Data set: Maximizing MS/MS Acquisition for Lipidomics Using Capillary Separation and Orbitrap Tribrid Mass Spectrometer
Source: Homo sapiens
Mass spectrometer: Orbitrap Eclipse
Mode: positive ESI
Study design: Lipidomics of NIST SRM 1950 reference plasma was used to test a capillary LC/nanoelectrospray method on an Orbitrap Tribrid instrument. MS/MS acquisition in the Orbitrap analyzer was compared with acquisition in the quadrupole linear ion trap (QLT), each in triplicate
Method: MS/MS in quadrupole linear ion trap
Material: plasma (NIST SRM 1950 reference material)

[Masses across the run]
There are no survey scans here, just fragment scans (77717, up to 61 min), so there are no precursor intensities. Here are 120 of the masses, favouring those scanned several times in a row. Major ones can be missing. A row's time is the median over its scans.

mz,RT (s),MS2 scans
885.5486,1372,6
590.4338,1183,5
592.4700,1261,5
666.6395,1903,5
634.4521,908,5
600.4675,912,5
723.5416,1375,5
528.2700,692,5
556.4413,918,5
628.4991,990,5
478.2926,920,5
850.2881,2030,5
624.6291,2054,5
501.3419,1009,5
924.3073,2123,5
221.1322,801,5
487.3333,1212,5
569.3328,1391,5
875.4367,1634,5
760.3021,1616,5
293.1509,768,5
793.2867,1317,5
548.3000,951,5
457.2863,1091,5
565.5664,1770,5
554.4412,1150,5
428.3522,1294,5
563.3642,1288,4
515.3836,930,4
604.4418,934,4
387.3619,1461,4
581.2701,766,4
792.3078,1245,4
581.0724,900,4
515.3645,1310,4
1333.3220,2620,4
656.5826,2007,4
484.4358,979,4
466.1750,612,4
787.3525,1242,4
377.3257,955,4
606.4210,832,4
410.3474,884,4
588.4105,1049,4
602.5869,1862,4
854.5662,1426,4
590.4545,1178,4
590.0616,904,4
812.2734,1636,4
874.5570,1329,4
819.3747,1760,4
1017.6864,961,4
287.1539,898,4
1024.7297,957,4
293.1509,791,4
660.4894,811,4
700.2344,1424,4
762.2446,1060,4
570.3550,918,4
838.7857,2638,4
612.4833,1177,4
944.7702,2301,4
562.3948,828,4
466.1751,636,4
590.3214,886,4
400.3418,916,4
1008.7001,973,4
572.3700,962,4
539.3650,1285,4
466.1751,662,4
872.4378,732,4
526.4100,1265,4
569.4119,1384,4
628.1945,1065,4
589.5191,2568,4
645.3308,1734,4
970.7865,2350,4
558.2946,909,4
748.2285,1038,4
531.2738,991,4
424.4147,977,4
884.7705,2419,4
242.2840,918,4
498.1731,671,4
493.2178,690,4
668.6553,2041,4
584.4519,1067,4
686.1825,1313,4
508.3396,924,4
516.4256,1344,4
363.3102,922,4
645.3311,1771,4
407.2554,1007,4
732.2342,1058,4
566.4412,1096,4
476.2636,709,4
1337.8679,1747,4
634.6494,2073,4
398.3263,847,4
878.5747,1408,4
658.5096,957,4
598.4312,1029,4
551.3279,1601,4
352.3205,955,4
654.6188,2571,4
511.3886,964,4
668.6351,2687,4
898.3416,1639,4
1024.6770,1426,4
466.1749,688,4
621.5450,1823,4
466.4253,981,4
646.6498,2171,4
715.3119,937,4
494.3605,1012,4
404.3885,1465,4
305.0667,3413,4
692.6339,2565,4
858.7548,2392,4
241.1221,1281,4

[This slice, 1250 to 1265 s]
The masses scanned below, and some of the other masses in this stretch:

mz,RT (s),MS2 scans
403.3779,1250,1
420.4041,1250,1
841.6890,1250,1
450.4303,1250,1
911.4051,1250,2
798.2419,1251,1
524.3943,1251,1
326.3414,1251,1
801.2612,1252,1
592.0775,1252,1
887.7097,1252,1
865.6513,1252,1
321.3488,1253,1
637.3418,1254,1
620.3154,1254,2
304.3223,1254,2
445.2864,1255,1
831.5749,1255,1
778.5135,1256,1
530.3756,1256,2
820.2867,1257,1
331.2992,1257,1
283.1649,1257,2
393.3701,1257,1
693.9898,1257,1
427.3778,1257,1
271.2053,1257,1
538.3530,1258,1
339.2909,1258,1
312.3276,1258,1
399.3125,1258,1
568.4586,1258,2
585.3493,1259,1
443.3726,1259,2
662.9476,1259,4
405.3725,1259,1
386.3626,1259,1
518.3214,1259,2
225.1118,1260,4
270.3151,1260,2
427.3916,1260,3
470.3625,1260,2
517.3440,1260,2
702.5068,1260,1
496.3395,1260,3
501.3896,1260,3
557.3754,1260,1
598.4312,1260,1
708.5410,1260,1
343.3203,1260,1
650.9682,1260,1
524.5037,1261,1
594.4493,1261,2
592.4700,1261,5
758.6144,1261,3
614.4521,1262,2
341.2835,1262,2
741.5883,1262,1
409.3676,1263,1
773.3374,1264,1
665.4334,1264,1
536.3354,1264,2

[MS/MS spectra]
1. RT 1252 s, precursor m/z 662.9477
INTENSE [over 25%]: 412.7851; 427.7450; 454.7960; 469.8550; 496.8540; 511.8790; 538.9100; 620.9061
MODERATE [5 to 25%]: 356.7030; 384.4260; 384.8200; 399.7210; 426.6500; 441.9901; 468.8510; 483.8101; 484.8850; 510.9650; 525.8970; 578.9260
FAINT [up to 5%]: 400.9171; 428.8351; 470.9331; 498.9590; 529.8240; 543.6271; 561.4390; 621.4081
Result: Reads as inorganic or metal-containing ion.

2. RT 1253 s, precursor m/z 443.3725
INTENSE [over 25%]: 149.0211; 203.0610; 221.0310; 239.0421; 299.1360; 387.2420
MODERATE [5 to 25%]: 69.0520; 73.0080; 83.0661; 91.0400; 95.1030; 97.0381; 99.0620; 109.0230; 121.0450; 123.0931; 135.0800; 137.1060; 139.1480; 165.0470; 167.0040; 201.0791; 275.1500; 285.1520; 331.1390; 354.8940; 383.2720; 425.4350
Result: No confident match or formula.

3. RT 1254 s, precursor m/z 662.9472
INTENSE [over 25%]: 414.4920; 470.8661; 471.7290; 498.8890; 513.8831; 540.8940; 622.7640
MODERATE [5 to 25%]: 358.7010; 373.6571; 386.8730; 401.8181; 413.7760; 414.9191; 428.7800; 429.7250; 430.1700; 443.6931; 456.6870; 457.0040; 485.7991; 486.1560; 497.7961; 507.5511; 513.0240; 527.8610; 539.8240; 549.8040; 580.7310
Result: Reads as inorganic or metal-containing ion.

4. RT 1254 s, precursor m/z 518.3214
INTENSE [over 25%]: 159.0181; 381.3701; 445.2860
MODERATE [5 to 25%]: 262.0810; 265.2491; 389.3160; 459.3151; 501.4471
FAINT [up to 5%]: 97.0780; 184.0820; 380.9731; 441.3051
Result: Tentative composition C24H50NNaO7P+. A better scan would help confirm this.

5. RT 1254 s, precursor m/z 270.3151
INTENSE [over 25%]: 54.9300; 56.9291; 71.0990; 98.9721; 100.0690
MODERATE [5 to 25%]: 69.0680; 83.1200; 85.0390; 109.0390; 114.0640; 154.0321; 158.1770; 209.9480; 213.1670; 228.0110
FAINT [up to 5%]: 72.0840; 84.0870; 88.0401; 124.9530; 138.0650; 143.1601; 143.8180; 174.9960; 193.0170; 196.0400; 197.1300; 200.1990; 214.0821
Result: Tentative composition C18H40N+. Some main peaks are unassigned, so the spectrum may be mixed.

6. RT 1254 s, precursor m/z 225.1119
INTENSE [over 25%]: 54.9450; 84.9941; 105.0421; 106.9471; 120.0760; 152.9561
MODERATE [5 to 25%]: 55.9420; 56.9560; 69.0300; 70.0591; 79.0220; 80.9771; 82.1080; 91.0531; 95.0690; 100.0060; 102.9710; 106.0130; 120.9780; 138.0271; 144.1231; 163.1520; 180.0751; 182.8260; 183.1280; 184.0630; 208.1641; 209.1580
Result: The ion is C12H17O4+. A better scan would help confirm this. Some main peaks are unassigned, so the spectrum may be mixed.

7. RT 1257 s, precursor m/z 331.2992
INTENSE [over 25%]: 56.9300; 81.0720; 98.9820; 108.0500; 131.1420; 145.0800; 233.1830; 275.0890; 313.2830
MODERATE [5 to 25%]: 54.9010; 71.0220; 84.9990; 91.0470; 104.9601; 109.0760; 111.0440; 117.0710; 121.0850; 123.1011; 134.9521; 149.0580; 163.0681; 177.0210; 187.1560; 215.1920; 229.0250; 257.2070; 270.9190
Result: No confident match or formula.

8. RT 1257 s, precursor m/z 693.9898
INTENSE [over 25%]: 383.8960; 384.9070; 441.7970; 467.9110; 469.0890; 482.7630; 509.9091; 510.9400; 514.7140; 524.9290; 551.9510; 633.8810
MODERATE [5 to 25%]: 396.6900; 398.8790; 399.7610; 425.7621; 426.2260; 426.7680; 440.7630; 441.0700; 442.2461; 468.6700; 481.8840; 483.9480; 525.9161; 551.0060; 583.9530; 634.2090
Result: Reads as inorganic or metal-containing ion.

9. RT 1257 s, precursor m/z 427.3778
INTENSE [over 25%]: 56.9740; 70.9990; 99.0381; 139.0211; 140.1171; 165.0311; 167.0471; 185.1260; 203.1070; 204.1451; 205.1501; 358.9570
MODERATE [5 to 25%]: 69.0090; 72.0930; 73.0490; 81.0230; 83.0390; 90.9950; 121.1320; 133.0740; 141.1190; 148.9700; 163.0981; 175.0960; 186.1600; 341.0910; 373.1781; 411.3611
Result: The ion is C26H51O4+. A better scan would help confirm this. Some main peaks are unassigned, so the spectrum may be mixed.

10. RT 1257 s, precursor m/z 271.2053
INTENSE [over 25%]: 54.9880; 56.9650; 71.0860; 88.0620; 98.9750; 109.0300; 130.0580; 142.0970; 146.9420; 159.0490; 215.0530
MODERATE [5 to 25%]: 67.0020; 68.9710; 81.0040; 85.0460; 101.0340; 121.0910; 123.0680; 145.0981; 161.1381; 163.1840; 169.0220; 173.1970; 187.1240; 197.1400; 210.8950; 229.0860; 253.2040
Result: Not annotated.

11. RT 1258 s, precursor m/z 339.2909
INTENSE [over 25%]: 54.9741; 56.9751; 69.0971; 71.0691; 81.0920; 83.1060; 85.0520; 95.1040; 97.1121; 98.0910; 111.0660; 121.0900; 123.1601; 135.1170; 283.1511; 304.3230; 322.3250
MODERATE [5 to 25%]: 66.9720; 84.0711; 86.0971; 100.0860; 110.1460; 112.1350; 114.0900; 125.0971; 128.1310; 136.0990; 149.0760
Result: No annotation.

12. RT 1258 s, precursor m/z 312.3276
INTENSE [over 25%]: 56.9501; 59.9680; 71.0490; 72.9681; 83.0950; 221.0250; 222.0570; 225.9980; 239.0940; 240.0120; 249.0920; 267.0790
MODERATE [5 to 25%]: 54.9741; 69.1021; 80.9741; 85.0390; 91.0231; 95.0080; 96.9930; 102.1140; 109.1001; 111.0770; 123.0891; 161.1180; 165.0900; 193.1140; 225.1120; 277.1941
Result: No annotation.

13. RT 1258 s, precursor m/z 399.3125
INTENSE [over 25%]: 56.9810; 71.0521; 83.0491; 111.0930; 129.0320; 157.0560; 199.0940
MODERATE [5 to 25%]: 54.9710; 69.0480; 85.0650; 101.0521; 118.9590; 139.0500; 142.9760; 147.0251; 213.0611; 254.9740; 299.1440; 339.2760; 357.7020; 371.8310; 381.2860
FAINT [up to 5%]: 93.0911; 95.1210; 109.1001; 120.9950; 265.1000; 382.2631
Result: No annotation.

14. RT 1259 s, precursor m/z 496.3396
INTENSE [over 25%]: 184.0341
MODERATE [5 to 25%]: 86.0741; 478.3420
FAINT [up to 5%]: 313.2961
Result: Tentative composition C24H51NO7P+. A better scan would help confirm this. Some main peaks are unassigned, so the spectrum may be mixed.

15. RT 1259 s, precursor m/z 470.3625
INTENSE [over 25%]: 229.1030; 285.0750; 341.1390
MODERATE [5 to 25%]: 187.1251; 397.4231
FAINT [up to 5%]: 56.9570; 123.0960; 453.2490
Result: The ion is C30H48NO3+. A better scan would help confirm this.

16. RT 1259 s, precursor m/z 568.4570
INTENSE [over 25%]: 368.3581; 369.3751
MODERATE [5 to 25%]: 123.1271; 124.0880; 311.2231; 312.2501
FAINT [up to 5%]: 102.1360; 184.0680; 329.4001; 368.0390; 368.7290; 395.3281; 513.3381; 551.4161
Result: Tentative composition C33H62NO6+. A better scan would help confirm this.

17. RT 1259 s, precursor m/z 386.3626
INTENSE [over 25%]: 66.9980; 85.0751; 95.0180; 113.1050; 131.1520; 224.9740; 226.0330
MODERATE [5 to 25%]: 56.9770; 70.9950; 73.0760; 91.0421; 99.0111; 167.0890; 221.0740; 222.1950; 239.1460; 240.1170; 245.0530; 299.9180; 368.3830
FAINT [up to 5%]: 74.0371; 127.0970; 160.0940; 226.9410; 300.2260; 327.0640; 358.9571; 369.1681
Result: The ion is C23H48NO3+. A better scan would help confirm this. Some main peaks are unassigned, so the spectrum may be mixed.

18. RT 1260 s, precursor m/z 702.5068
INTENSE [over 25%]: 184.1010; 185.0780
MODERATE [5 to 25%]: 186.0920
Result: Tentative composition C38H73NO8P+. A better scan would help confirm this.

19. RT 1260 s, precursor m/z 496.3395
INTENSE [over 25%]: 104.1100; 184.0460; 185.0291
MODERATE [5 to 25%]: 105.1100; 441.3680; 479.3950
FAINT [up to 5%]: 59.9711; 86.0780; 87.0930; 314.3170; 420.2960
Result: Tentative composition C24H51NO7P+. Some main peaks are unassigned, so the spectrum may be mixed.

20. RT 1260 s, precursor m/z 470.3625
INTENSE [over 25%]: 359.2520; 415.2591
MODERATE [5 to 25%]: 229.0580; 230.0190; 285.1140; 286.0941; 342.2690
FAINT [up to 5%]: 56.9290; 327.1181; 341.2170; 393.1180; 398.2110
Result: The ion is C30H48NO3+. A better scan would help confirm this. Some main peaks are unassigned, so the spectrum may be mixed.

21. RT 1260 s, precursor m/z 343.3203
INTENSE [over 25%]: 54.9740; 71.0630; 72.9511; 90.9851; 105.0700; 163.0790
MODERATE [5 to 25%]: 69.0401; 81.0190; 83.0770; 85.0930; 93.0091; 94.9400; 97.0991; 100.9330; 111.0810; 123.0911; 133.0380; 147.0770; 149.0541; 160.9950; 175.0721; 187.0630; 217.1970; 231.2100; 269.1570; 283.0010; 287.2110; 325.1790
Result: Unassigned.

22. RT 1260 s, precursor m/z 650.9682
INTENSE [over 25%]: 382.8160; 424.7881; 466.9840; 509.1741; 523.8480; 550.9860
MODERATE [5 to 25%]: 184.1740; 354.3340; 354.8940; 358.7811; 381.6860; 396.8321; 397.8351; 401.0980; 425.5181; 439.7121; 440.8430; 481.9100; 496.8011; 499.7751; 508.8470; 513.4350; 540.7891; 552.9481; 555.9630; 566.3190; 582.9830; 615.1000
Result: Reads as inorganic or metal-containing ion.

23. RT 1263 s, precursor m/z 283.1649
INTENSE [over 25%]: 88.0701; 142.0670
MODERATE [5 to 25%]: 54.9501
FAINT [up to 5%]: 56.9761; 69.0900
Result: Tentative composition C14H23N2O4+. A better scan would help confirm this. Some main peaks are unassigned, so the spectrum may be mixed.

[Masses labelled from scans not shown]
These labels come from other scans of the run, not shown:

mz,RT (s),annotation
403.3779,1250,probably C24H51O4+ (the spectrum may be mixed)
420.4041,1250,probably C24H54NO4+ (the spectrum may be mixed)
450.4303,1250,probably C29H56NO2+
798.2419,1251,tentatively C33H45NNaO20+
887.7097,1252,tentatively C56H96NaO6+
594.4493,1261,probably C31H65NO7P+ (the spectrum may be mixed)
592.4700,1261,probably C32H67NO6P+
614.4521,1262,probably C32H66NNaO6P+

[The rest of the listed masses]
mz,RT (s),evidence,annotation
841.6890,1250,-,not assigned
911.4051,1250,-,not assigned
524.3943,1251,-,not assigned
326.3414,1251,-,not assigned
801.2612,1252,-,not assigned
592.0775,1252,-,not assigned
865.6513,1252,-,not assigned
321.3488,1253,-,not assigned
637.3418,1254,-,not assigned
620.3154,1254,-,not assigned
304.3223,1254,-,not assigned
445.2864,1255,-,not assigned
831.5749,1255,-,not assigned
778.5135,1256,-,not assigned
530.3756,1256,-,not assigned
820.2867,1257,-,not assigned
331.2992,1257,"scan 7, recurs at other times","not assigned (perhaps background, or a peak's tail)"
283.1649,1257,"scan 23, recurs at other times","tentatively C14H23N2O4+ (the spectrum may be mixed) (perhaps background, or a peak's tail)"
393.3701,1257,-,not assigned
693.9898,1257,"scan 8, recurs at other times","probably an inorganic or metal-containing ion (perhaps background, or a peak's tail)"
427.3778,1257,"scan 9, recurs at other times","probably C26H51O4+ (the spectrum may be mixed) (perhaps background, or a peak's tail)"
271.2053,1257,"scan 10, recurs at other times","not assigned (perhaps background, or a peak's tail)"
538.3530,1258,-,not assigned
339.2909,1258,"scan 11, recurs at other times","not assigned (perhaps background, or a peak's tail)"
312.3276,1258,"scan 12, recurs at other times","not assigned (perhaps background, or a peak's tail)"
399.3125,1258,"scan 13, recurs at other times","not assigned (perhaps background, or a peak's tail)"
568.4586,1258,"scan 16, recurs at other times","tentatively C33H62NO6+ (perhaps background, or a peak's tail)"
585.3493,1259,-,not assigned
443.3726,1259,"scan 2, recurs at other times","not assigned (perhaps background, or a peak's tail)"
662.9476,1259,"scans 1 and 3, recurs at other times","probably an inorganic or metal-containing ion (perhaps background, or a peak's tail)"
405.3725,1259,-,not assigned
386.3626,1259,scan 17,probably C23H48NO3+ (the spectrum may be mixed)
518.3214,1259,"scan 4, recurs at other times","tentatively C24H50NNaO7P+ (perhaps background, or a peak's tail)"
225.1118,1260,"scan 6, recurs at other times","probably C12H17O4+ (the spectrum may be mixed) (perhaps background, or a peak's tail)"
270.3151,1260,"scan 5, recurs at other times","tentatively C18H40N+ (the spectrum may be mixed) (perhaps background, or a peak's tail)"
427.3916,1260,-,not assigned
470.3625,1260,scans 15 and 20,probably C30H48NO3+
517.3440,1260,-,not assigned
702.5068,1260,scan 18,tentatively C38H73NO8P+
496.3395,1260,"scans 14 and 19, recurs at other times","tentatively C24H51NO7P+ (the spectrum may be mixed) (perhaps background, or a peak's tail)"
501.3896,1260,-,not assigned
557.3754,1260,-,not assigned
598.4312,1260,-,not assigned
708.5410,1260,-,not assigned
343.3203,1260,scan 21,not assigned
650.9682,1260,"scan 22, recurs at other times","probably an inorganic or metal-containing ion (perhaps background, or a peak's tail)"
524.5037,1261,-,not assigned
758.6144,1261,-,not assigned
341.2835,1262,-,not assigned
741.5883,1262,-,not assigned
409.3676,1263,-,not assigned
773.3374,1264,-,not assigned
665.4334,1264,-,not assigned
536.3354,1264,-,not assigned